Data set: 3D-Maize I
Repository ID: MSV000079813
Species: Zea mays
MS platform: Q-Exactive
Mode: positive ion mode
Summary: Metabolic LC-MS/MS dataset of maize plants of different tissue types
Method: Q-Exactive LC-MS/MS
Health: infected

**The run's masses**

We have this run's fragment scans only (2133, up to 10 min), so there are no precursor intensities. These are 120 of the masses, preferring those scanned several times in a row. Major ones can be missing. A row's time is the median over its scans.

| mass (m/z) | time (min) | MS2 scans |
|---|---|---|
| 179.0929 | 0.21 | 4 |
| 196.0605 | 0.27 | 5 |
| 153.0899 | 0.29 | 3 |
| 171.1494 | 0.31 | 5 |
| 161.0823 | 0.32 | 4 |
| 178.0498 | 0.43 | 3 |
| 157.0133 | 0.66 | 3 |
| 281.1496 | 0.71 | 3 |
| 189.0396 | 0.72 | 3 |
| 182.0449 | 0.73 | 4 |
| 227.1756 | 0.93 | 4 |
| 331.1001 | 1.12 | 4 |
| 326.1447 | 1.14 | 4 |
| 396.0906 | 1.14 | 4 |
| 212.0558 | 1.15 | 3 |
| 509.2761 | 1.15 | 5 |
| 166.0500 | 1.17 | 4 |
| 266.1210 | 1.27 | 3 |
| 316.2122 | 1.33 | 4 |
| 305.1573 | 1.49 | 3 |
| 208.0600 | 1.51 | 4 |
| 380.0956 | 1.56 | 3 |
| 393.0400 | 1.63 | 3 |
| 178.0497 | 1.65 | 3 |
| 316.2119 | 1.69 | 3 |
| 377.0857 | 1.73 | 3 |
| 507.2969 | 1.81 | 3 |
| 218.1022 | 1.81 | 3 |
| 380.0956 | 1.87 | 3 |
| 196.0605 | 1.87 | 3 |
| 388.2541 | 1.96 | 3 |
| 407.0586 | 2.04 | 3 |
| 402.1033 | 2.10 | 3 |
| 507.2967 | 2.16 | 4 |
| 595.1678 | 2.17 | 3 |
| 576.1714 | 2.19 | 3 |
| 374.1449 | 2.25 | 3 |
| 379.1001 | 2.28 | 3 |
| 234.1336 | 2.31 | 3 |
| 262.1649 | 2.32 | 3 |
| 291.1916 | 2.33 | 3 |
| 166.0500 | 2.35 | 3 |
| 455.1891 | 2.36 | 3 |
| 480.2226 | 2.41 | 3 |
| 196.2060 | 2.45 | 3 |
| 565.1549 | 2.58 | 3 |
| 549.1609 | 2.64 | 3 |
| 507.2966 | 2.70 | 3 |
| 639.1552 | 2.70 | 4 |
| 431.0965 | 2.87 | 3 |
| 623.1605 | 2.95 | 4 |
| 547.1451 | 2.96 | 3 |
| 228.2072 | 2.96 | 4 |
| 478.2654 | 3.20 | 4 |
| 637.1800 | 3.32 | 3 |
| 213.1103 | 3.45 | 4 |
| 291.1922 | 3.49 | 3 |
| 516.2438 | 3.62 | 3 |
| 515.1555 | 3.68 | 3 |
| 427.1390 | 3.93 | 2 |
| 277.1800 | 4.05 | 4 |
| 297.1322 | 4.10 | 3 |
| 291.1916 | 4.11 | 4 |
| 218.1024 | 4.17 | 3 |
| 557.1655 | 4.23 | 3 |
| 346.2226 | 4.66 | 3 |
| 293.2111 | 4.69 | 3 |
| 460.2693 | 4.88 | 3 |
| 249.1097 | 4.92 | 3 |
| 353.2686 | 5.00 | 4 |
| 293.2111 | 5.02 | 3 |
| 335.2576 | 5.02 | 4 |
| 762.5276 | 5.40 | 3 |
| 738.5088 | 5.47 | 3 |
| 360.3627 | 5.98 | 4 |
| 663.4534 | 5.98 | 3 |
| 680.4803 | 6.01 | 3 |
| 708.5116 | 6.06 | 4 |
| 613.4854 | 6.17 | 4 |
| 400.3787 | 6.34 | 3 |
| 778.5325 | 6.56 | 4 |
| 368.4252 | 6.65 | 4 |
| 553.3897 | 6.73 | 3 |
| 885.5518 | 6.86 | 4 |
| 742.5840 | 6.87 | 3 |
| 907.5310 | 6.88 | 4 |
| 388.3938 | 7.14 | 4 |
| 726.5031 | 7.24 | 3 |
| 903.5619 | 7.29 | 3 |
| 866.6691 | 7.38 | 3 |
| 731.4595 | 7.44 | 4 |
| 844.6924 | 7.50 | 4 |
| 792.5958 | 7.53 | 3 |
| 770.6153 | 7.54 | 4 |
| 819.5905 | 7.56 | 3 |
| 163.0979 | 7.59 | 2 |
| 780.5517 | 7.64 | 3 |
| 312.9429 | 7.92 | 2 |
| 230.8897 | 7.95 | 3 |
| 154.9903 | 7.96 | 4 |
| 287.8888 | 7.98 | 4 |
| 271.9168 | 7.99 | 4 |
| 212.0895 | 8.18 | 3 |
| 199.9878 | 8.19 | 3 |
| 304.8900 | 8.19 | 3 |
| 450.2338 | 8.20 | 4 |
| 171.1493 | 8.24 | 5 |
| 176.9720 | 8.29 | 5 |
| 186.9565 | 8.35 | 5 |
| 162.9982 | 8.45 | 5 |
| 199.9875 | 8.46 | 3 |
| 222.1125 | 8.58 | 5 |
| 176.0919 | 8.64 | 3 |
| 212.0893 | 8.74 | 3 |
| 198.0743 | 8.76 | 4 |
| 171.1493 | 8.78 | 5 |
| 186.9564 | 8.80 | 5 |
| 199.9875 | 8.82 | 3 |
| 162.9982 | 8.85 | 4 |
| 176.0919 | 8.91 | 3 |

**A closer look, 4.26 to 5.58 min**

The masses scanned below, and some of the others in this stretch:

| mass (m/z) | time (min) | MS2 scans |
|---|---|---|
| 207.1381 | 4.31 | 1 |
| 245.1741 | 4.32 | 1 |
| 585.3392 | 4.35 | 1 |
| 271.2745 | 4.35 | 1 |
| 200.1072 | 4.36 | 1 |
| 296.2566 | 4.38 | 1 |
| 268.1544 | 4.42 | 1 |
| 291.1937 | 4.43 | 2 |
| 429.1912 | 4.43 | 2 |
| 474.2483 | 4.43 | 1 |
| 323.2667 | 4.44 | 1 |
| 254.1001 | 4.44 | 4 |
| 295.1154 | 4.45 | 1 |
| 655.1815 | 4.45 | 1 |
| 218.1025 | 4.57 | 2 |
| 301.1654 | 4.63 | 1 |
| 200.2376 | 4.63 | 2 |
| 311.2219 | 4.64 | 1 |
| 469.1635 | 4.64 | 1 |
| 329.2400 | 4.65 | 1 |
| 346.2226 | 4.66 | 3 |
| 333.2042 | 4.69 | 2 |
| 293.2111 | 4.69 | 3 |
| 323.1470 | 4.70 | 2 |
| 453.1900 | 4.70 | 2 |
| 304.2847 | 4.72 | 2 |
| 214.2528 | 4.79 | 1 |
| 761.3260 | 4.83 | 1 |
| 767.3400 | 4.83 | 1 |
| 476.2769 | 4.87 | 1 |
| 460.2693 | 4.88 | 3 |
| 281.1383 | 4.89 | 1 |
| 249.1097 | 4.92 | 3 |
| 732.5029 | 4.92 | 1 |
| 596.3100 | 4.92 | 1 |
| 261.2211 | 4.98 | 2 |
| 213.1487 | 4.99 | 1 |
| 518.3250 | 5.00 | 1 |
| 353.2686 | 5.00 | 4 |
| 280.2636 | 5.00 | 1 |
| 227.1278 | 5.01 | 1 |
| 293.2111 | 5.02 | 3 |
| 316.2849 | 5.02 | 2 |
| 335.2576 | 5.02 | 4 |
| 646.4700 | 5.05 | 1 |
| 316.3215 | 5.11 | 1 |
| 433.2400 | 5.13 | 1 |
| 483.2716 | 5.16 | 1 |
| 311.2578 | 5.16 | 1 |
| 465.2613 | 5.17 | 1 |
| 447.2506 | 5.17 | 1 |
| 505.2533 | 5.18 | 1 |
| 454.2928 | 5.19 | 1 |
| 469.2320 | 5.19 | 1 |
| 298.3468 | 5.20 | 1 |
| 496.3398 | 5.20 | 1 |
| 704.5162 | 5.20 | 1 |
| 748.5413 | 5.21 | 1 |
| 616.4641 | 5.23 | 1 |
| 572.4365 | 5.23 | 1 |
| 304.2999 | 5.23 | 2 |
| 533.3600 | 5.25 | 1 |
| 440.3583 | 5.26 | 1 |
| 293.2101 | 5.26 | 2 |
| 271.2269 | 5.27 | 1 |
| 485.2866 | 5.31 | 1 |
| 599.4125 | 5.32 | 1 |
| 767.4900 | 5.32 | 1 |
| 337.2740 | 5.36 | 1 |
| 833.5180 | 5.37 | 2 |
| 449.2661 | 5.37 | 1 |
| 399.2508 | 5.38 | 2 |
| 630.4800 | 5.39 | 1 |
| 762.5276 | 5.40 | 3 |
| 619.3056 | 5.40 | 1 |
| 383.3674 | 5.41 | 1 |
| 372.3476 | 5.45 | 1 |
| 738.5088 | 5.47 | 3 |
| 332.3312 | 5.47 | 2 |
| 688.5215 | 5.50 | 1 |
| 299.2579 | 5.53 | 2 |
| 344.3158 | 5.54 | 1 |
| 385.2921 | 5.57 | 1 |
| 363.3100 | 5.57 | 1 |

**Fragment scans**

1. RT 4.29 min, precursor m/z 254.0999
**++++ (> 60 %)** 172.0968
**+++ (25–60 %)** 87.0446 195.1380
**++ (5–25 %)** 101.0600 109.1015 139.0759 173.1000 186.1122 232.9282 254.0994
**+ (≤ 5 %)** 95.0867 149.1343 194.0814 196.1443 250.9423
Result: Ion C10H17NNaO5+, likely [M+Na]+ of C10H17NO5; structure open. (p = 0.75).
Peaks: 254.0994 C10H17NNaO5+ (precursor); 194.0814 C10H12NO3+; 186.1122 C9H16NO3+ (CHNaO2 lost); 172.0968 C8H14NO3+ (C2H3NaO2 lost); 139.0759 C8H11O2+; 109.1015 C8H13+; 101.0600 C5H9O2+; 95.0867 C7H11+; 87.0446 C4H7O2+
Possible structures for C10H17NO5 [M+Na]+ (probability): 2-[acetyl(2-acetyloxyethyl)amino]ethyl acetate, CC(=O)OCCN(CCOC(C)=O)C(C)=O (0.38); other (0.62)

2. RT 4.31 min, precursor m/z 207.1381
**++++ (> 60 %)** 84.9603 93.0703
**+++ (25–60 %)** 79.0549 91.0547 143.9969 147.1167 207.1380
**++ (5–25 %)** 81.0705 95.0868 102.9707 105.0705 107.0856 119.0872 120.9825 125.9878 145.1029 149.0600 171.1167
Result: Composition C13H19O2+; not identified further. (p = 0.99).
Peaks: 207.1380 C13H19O2+ (precursor); 171.1167 C13H15+ (2 H2O lost); 149.0600 C9H9O2+ (C4H10 lost); 147.1167 C11H15+ (C2H4O2 lost); 107.0856 C8H11+; 105.0705 C8H9+; 93.0703 C7H9+; 91.0547 C7H7+; 81.0705 C6H9+; 79.0549 C6H7+

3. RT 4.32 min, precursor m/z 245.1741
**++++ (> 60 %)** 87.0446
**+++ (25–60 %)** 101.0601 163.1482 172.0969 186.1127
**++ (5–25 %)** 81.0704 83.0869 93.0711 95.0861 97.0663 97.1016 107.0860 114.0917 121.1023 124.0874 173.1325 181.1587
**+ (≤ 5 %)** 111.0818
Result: Best ion formula, uncertain: C13H25O4+. Another ion of the same compound would help confirm this. (p = 0.90).
Peaks: 181.1587 C12H21O+ (CH2O2 + H2O lost); 173.1325 C13H17+; 163.1482 C12H19+; 121.1023 C9H13+; 107.0860 C8H11+; 101.0601 C5H9O2+; 97.1016 C7H13+; 95.0861 C7H11+; 93.0711 C7H9+; 87.0446 C4H7O2+; 81.0704 C6H9+

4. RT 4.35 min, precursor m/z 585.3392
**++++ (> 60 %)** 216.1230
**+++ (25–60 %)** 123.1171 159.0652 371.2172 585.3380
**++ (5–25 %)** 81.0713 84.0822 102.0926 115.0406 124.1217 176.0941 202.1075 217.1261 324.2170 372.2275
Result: Best ion formula, uncertain: C29H49N2O10+. (p = 0.58).
Peaks: 585.3380 C29H49N2O10+ (precursor); 371.2172 C18H31N2O6+; 324.2170 C18H30NO4+; 216.1230 C10H18NO4+; 202.1075 C9H16NO4+; 159.0652 C7H11O4+; 123.1171 C9H15+; 102.0926 C5H12NO+

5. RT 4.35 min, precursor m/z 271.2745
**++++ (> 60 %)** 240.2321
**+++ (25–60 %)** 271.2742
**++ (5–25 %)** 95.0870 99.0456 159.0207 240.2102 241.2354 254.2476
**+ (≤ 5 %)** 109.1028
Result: Tentatively putrescine-C12:0, CCCCCCCCCCCC(=O)NCCCCN or a related isomer (C16H34N2O, [M+H]+). This scan alone may not settle the call. (p = 0.52).
Peaks: 271.2742 C16H35N2O+ (precursor); 254.2476 C16H32NO+ (NH3 lost); 240.2321 C15H30NO+ (CH5N lost)

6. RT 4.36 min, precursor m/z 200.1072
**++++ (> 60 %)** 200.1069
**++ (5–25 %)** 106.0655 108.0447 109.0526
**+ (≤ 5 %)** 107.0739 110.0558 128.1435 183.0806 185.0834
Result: Ion C13H14NO+, likely [M+H]+ of C13H13NO; structure open. (p = 0.99). Class: Benzene and substituted derivatives.
Peaks: 200.1069 C13H14NO+ (precursor); 183.0806 C13H11O+ (NH3 lost); 109.0526 C6H7NO+•; 108.0447 C6H6NO+ (C7H8 lost); 107.0739 C7H9N+•; 106.0655 C7H8N+ (C6H6O lost)
Possible structures for C13H13NO [M+H]+ (probability): p-(p-Toluidino)phenol, Cc1ccc(Nc2ccc(O)cc2)cc1 (0.16); 4-(2-methylanilino)phenol, Cc1ccccc1Nc1ccc(O)cc1 (0.03); other (0.81)

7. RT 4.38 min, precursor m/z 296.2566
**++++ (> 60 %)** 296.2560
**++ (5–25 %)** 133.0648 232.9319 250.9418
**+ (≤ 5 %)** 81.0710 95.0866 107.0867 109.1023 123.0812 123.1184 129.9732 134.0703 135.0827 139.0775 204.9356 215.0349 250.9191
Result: Best ion formula, uncertain: C16H35NNaO2+. Another ion of the same compound would help confirm this.

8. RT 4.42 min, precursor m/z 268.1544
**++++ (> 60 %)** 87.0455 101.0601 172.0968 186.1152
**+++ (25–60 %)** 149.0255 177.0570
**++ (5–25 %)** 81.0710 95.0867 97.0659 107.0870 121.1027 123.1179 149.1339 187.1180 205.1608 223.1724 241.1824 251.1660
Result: Best ion formula, uncertain: C14H22NO4+.

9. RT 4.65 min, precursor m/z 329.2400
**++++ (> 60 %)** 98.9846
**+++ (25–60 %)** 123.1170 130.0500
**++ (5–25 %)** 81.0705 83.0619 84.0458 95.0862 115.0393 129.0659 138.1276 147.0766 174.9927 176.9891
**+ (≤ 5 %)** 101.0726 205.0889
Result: By mass alone: 129.0659 C5H9N2O2+, 123.1170 C9H15+, 115.0393 C5H7O3+, 95.0862 C7H11+, 81.0705 C6H9+.

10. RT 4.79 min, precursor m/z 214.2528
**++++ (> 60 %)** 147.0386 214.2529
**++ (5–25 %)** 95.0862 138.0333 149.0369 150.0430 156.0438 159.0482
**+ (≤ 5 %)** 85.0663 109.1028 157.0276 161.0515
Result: Best ion formula, uncertain: C14H32N+. This spectrum alone may not be enough to confirm it. Some main peaks are unassigned, so the spectrum may be mixed.

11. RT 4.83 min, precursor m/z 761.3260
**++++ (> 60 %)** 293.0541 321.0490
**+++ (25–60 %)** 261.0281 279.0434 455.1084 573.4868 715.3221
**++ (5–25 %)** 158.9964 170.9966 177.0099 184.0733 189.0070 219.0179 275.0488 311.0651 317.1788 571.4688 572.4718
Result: Neutral losses: CH2O2 to 715.3221.

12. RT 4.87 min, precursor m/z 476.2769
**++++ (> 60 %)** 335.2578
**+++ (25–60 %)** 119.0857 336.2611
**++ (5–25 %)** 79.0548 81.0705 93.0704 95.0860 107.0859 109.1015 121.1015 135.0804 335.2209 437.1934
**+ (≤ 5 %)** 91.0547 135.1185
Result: [M+H]+ of LPE 18:3, C23H42NO7P (rule-based lipid annotation).
Peaks: 335.2578 C21H35O3+; 335.2209 C20H31O4+; 135.0804 C9H11O+; 121.1015 C9H13+; 119.0857 C9H11+; 109.1015 C8H13+; 107.0859 C8H11+; 95.0860 C7H11+; 93.0704 C7H9+; 91.0547 C7H7+; 81.0705 C6H9+; 79.0548 C6H7+

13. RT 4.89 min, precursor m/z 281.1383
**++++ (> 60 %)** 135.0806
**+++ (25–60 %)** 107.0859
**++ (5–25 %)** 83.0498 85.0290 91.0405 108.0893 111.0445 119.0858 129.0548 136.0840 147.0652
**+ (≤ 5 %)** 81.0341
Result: Composition C15H21O5+; not identified further. (p = 0.99).
Peaks: 147.0652 C6H11O4+; 135.0806 C9H11O+; 129.0548 C6H9O3+; 119.0858 C9H11+; 111.0445 C6H7O2+; 107.0859 C8H11+; 85.0290 C4H5O2+; 83.0498 C5H7O+; 81.0341 C5H5O+
Possible structures for C15H22O6 [M+H-H2O]+ (probability): Cc1ccc(C2OC(CO)C(O)C(C(O)CO)O2)cc1C (0.09); Cc1ccc(C2OCC(O)C(C(O)C(O)CO)O2)c(C)c1 (0.05); other (0.86)

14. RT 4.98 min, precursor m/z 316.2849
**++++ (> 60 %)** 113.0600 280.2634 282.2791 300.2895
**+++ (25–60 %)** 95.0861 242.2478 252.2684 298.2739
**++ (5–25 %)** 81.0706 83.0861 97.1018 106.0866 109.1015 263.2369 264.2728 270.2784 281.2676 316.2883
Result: Composition C18H38NO3+; not identified further. (p = 0.99).
Peaks: 316.2883 C18H38NO3+ (precursor); 298.2739 C18H36NO2+ (H2O lost); 280.2634 C18H34NO+ (2 H2O lost); 270.2784 C17H36NO+ (CH2O2 lost); 263.2369 C18H31O+ (2 H2O + NH3 lost); 252.2684 C17H34N+ (CH2O2 + H2O lost); 242.2478 C15H32NO+ (C3H6O2 lost); 113.0600 C6H9O2+; 109.1015 C8H13+; 106.0866 C4H12NO2+; 97.1018 C7H13+; 95.0861 C7H11+; 83.0861 C6H11+; 81.0706 C6H9+

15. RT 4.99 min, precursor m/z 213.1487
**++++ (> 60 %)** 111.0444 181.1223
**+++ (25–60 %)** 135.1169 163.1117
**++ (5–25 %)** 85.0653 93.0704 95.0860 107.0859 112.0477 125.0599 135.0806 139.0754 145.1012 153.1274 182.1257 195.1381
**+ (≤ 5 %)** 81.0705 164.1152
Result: Composition C12H21O3+; not identified further. (p = 1.00).
Peaks: 195.1381 C12H19O2+ (H2O lost); 181.1223 C11H17O2+ (CH4O lost); 163.1117 C11H15O+; 153.1274 C10H17O+ (C2H4O2 lost); 145.1012 C11H13+; 139.0754 C8H11O2+ (C4H10O lost); 135.1169 C10H15+ (C2H6O3 lost); 135.0806 C9H11O+; 125.0599 C7H9O2+ (C5H12O lost); 111.0444 C6H7O2+; 107.0859 C8H11+; 95.0860 C7H11+; 93.0704 C7H9+; 85.0653 C5H9O+; 81.0705 C6H9+

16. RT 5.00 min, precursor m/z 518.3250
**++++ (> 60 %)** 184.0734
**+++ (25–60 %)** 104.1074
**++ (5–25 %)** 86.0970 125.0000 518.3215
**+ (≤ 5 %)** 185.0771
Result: Level 3: LPC 18:3 | C26H48NO7P | [M+H]+.
Peaks: 518.3215 C26H49NO7P+ (precursor); 184.0734 C5H15NO4P+; 125.0000 C2H6O4P+; 104.1074 C5H14NO+; 86.0970 C5H12N+

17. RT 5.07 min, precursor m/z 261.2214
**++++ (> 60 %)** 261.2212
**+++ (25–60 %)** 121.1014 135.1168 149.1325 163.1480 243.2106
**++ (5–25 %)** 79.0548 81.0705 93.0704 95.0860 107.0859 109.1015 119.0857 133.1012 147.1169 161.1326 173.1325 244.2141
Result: Composition C18H29O+; not identified further. (p = 1.00). Class: Fatty Acyls.
Peaks: 261.2212 C18H29O+ (precursor); 243.2106 C18H27+ (H2O lost); 173.1325 C13H17+ (C5H12O lost); 163.1480 C12H19+ (C6H10O lost); 161.1326 C12H17+; 149.1325 C11H17+; 147.1169 C11H15+; 135.1168 C10H15+; 133.1012 C10H13+; 121.1014 C9H13+; 119.0857 C9H11+; 109.1015 C8H13+; 107.0859 C8H11+; 95.0860 C7H11+; 93.0704 C7H9+; 81.0705 C6H9+; 79.0548 C6H7+

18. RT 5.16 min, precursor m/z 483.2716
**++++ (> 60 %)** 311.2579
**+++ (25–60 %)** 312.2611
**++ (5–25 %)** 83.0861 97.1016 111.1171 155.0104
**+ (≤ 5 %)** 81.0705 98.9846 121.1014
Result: Ion C22H44O9P+, likely [M+H]+ of C22H43O9P; structure open. (p = 0.96). Class: Glycerophospholipids.
Peaks: 311.2579 C19H35O3+; 155.0104 C3H8O5P+; 121.1014 C9H13+; 111.1171 C8H15+; 98.9846 H4O4P+; 97.1016 C7H13+; 83.0861 C6H11+; 81.0705 C6H9+

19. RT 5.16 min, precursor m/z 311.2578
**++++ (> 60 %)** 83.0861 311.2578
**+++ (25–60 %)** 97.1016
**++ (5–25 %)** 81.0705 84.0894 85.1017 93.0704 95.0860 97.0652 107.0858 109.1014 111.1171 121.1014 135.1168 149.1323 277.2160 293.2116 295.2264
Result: Composition C19H35O3+; not identified further. (p = 1.00). Class: Glycerolipids. May be an in-source fragment.
Peaks: 311.2578 C19H35O3+ (precursor); 295.2264 C18H31O3+ (CH4 lost); 277.2160 C18H29O2+; 149.1323 C11H17+; 135.1168 C10H15+; 121.1014 C9H13+; 111.1171 C8H15+; 109.1014 C8H13+; 107.0858 C8H11+; 97.1016 C7H13+; 97.0652 C6H9O+; 95.0860 C7H11+; 93.0704 C7H9+; 85.1017 C6H13+; 83.0861 C6H11+; 81.0705 C6H9+

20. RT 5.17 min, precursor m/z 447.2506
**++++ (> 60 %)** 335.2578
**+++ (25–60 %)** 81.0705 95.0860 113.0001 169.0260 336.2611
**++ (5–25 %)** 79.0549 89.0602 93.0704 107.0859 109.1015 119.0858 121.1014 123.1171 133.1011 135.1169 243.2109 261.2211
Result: Appears at about the same time as scan 18, and the two masses fit one molecule, C22H43O9P, as [M+H]+ there and [M+H-2H2O]+ here. So this ion is probably C22H40O7P+.
Peaks: 335.2578 C21H35O3+; 261.2211 C18H29O+; 243.2109 C18H27+; 169.0260 C4H10O5P+; 135.1169 C10H15+; 133.1011 C10H13+; 123.1171 C9H15+; 121.1014 C9H13+; 119.0858 C9H11+; 113.0001 CH6O4P+; 109.1015 C8H13+; 107.0859 C8H11+; 95.0860 C7H11+; 93.0704 C7H9+; 89.0602 C4H9O2+; 81.0705 C6H9+; 79.0549 C6H7+
Possible structures for C22H39O7P [M+H]+ (probability): CCC=CCC=CCC=CCCCCCCCC(=O)OCC(O)COP(=O)(O)OC (in silico) (0.11); CCC=CCC=CCC=CCCCCCCCC(=O)OC(CO)COP(=O)(O)OC (in silico) (0.04); other (0.85)

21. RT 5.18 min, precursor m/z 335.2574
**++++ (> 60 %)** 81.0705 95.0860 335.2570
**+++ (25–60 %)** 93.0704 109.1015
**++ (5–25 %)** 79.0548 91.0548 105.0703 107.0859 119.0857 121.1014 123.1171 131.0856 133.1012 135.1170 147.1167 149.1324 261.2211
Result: Composition C21H35O3+; not identified further. (p = 1.00).
Peaks: 335.2570 C21H35O3+ (precursor); 261.2211 C18H29O+ (C3H6O2 lost); 149.1324 C11H17+; 147.1167 C11H15+; 135.1170 C10H15+; 133.1012 C10H13+; 131.0856 C10H11+; 123.1171 C9H15+; 121.1014 C9H13+; 119.0857 C9H11+; 109.1015 C8H13+; 107.0859 C8H11+; 105.0703 C8H9+; 95.0860 C7H11+; 93.0704 C7H9+; 91.0548 C7H7+; 81.0705 C6H9+; 79.0548 C6H7+

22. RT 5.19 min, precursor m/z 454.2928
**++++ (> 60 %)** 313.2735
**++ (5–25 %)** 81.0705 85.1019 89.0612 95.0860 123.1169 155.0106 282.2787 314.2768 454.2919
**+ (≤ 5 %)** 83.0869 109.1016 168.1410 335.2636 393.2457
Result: LPE 16:0, C21H44NO7P, [M+H]+; lysophosphatidylethanolamine by its class-specific fragments.
Peaks: 454.2919 C21H45NO7P+ (precursor); 313.2735 C19H37O3+; 282.2787 C18H36NO+; 155.0106 C3H8O5P+; 123.1169 C9H15+; 109.1016 C8H13+; 95.0860 C7H11+; 85.1019 C6H13+; 81.0705 C6H9+

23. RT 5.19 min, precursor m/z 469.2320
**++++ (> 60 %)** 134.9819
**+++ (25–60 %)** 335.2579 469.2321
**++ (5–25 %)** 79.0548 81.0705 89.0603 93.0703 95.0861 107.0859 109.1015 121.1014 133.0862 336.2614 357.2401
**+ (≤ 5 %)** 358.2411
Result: Ion C22H39NaO7P+, likely [M+Na]+ of C22H39O7P; structure open. (p = 0.97).
Peaks: 469.2321 C22H39NaO7P+ (precursor); 134.9819 CH5NaO4P+; 133.0862 C6H13O3+; 121.1014 C9H13+; 109.1015 C8H13+; 107.0859 C8H11+; 95.0861 C7H11+; 93.0703 C7H9+; 89.0603 C4H9O2+; 81.0705 C6H9+; 79.0548 C6H7+

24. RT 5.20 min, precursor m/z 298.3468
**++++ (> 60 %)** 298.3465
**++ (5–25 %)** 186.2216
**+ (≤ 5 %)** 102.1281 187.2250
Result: Composition C20H44N+; not identified further. (p = 0.97). Class: Organonitrogen compounds.
Peaks: 298.3465 C20H44N+ (precursor); 186.2216 C12H28N+; 102.1281 C6H16N+

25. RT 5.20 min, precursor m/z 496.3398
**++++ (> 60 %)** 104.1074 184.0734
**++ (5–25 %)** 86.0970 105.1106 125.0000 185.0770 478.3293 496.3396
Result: lysophosphatidylcholine; LPC 16:0; C24H50NO7P; [M+H]+. Branching and the place of the chain on the backbone are not determined.
Peaks: 496.3396 C24H51NO7P+ (precursor); 478.3293 C24H49NO6P+ (H2O lost); 184.0734 C5H15NO4P+; 125.0000 C2H6O4P+; 104.1074 C5H14NO+; 86.0970 C5H12N+

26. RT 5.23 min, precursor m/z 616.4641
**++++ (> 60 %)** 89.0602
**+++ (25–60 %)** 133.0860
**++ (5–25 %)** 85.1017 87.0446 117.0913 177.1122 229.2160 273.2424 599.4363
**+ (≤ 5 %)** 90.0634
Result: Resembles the [M+NH4]+ spectrum of Polidocanol (CCCCCCCCCCCCOCCOCCOCCOCCOCCOCCOCCOCCOCCO, m/z 600.4681); the precursor differs by +O. So [M+NH4]+ of C30H62O11. Suggests an extra oxygen (hydroxylated or oxidized form). Treat the relationship as a lead only.
Peaks: 599.4363 C30H63O11+ (NH3 lost); 273.2424 C16H33O3+; 229.2160 C14H29O2+; 177.1122 C8H17O4+; 133.0860 C6H13O3+; 117.0913 C6H13O2+; 89.0602 C4H9O2+; 87.0446 C4H7O2+; 85.1017 C6H13+

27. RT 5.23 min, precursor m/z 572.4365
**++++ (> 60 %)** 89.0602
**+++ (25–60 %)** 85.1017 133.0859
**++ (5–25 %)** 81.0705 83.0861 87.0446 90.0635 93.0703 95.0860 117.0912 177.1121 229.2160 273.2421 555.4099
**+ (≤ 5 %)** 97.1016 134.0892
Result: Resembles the [M+NH4]+ spectrum of Polidocanol (CCCCCCCCCCCCOCCOCCOCCOCCOCCOCCOCCOCCOCCO, m/z 600.4681); the precursor differs by -C2H4. So [M+NH4]+ of C28H58O10. The scaffold is a hypothesis.
Peaks: 555.4099 C28H59O10+ (NH3 lost); 273.2421 C16H33O3+; 229.2160 C14H29O2+; 177.1121 C8H17O4+; 133.0859 C6H13O3+; 117.0912 C6H13O2+; 97.1016 C7H13+; 89.0602 C4H9O2+; 87.0446 C4H7O2+; 85.1017 C6H13+; 83.0861 C6H11+

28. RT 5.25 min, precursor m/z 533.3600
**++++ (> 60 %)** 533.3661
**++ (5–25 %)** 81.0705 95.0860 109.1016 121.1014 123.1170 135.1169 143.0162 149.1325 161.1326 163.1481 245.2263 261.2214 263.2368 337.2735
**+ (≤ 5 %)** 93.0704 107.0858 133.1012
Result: By mass alone: 163.1481 C12H19+, 161.1326 C12H17+, 149.1325 C11H17+, 135.1169 C10H15+, 133.1012 C10H13+, 123.1170 C9H15+, 121.1014 C9H13+, 109.1016 C8H13+, 107.0858 C8H11+, 95.0860 C7H11+, 93.0704 C7H9+, 81.0705 C6H9+. Candidate ion formulas, none certain: C30H49N2O6+ 0.18.

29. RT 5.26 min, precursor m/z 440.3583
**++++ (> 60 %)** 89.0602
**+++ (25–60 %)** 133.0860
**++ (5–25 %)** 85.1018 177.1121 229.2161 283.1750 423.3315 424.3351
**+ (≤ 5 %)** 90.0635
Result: Ion C22H50NO7+, likely [M+NH4]+ of C22H46O7; structure open. (p = 1.00). Class: Organooxygen compounds.
Peaks: 423.3315 C22H47O7+ (NH3 lost); 283.1750 C12H27O7+; 229.2161 C14H29O2+; 177.1121 C8H17O4+; 133.0860 C6H13O3+; 89.0602 C4H9O2+; 85.1018 C6H13+
Possible structures for C22H46O7 [M+NH4]+ (probability): CCCCCCCCCCOCCOCCOCCOCCOCCOCCO (0.45); CC(C)CCCCCCCOCCOCCOCCOCCOCCOCCO (0.06); other (0.49)

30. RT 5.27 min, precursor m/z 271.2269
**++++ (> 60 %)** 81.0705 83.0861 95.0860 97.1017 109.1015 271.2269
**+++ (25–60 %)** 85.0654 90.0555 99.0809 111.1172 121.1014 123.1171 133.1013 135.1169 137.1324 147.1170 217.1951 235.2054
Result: Ion C16H31O3+, likely [M+H]+ of C16H30O3; structure open. (p = 0.92).
Peaks: 271.2269 C16H31O3+ (precursor); 235.2054 C16H27O+ (2 H2O lost); 217.1951 C16H25+ (3 H2O lost); 147.1170 C11H15+; 137.1324 C10H17+; 135.1169 C10H15+; 133.1013 C10H13+; 123.1171 C9H15+; 121.1014 C9H13+; 111.1172 C8H15+; 109.1015 C8H13+; 99.0809 C6H11O+; 97.1017 C7H13+; 95.0860 C7H11+; 85.0654 C5H9O+; 83.0861 C6H11+; 81.0705 C6H9+

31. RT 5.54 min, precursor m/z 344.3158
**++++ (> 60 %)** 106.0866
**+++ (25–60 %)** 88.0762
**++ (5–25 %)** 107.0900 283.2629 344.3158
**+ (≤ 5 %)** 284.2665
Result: [M+H]+ of C20H41NO3; probably N,N-bis(2-hydroxyethyl)hexadecanamide, CCCCCCCCCCCCCCCC(=O)N(CCO)CCO or a near isomer. (p = 0.78). Class: Fatty Acyls.
Peaks: 344.3158 C20H42NO3+ (precursor); 283.2629 C18H35O2+ (C2H7NO lost); 106.0866 C4H12NO2+; 88.0762 C4H10NO+

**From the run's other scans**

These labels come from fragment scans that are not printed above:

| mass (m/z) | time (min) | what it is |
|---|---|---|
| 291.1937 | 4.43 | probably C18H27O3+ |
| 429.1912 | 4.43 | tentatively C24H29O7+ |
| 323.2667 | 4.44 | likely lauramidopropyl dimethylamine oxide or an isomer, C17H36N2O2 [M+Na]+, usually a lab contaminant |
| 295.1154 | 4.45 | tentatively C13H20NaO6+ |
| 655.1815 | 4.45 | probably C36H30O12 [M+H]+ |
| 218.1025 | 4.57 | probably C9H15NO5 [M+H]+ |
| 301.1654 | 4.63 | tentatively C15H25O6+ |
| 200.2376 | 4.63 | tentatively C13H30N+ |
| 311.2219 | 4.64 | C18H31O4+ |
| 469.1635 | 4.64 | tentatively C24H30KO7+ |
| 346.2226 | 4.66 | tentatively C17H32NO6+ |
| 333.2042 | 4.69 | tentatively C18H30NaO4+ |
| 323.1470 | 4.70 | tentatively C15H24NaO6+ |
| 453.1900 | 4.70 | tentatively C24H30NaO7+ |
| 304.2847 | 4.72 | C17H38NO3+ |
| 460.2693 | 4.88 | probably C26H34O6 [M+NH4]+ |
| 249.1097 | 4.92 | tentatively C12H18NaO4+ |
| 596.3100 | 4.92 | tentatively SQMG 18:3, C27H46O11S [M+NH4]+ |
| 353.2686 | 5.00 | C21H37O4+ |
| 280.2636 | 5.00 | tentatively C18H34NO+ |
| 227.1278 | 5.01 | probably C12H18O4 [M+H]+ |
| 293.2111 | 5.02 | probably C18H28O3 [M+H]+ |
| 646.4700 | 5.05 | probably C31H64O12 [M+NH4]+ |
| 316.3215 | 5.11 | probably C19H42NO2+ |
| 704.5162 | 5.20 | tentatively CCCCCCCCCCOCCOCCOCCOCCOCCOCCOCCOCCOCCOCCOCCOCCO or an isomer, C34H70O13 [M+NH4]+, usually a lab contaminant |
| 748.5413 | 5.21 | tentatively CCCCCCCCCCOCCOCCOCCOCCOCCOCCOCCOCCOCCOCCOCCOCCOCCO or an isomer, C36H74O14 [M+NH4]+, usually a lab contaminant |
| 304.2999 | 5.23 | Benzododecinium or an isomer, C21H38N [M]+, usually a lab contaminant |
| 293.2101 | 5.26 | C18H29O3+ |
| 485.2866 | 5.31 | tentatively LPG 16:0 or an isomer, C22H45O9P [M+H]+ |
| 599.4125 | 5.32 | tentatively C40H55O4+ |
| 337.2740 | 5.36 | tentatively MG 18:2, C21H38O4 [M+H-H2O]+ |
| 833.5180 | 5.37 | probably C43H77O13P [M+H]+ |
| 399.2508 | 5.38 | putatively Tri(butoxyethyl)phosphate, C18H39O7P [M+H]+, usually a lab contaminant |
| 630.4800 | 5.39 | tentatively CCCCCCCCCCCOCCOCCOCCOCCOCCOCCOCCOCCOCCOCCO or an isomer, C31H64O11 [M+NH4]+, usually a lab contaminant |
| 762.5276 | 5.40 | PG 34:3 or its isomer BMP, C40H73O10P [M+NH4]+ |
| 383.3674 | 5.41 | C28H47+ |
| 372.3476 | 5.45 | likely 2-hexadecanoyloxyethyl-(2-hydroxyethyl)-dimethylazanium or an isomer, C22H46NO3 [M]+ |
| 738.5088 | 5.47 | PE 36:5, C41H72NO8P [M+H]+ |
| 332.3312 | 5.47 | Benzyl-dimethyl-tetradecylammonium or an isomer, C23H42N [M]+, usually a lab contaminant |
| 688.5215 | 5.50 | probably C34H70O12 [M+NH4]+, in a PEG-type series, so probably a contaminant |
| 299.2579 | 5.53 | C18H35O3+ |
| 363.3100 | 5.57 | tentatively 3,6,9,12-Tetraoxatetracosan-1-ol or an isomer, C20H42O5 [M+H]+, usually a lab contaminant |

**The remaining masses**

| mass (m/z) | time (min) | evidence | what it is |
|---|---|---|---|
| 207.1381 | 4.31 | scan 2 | C13H19O2+ |
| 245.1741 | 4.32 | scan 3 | tentatively C13H25O4+ |
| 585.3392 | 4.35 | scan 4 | tentatively C29H49N2O10+ |
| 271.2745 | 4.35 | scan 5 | tentatively putrescine-C12:0 or an isomer, C16H34N2O [M+H]+ |
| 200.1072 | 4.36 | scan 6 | probably C13H13NO [M+H]+ |
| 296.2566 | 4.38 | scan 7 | tentatively C16H35NNaO2+ |
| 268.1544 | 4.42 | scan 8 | tentatively C14H22NO4+ |
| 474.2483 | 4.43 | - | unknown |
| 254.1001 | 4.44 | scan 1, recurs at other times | probably C10H17NO5 [M+Na]+ (perhaps background, or a peak's tail) |
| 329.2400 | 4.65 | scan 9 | unknown |
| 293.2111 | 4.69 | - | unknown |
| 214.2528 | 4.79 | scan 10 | tentatively C14H32N+ (the spectrum may be mixed) |
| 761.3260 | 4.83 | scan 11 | unknown |
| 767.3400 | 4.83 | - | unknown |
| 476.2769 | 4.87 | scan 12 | LPE 18:3, C23H42NO7P [M+H]+ |
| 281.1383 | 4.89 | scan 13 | C15H21O5+ |
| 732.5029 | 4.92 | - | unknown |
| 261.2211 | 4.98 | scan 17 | C18H29O+ |
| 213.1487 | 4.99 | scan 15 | C12H21O3+ |
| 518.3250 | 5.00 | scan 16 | LPC 18:3, C26H48NO7P [M+H]+ |
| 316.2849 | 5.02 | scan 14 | C18H38NO3+ |
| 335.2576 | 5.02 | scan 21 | C21H35O3+ |
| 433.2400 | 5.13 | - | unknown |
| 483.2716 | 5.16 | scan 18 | probably C22H43O9P [M+H]+ |
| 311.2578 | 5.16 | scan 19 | C19H35O3+ |
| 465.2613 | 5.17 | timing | probably [M+H-H2O]+ of the molecule that gives 483.2716 (C22H43O9P) |
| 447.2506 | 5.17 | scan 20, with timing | probably [M+H]+ of the molecule that gives 469.2320 (C22H39O7P) |
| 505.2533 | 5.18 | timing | probably [M+Na]+ of the molecule that gives 483.2716 (C22H43O9P) |
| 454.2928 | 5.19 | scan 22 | LPE 16:0, C21H44NO7P [M+H]+ |
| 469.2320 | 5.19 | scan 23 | probably C22H39O7P [M+Na]+ |
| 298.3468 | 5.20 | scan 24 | C20H44N+ |
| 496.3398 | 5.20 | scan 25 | LPC 16:0, C24H50NO7P [M+H]+ |
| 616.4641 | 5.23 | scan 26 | probably C30H62O11 [M+NH4]+, in a PEG-type series, so probably a contaminant |
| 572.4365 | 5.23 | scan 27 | probably C28H58O10 [M+NH4]+, in a PEG-type series, so probably a contaminant |
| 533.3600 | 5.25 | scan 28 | unknown |
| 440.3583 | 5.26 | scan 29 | probably C22H46O7 [M+NH4]+, in a PEG-type series, so probably a contaminant |
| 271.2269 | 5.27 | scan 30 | probably C16H30O3 [M+H]+ |
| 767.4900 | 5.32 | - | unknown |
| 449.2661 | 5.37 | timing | probably [M+H-2H2O]+ of the molecule that gives 485.2866 (tentatively LPG 16:0 or an isomer) |
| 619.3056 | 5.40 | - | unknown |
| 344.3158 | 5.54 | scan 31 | likely N,N-bis(2-hydroxyethyl)hexadecanamide or an isomer, C20H41NO3 [M+H]+, usually a lab contaminant |
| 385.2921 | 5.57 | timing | probably [M+Na]+ of the molecule that gives 363.3100 (tentatively 3,6,9,12-Tetraoxatetracosan-1-ol or an isomer), usually a lab contaminant |

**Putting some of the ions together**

- At 5.16 min, 3 masses probably come from one molecule, C22H43O9P: 483.2716 [M+H]+, 505.2533 [M+Na]+ and 465.2613 [M+H-H2O]+.
- At 5.19 min, 2 masses probably come from one molecule, C22H39O7P: 469.2320 [M+Na]+ and 447.2506 [M+H]+.
- At 5.31 min, 2 masses probably come from one molecule, tentatively LPG 16:0 or an isomer (C22H45O9P): 485.2866 [M+H]+ and 449.2661 [M+H-2H2O]+.
- At 5.57 min, 2 masses probably come from one molecule, tentatively 3,6,9,12-Tetraoxatetracosan-1-ol or an isomer (C20H42O5), usually a lab contaminant: 363.3100 [M+H]+ and 385.2921 [M+Na]+.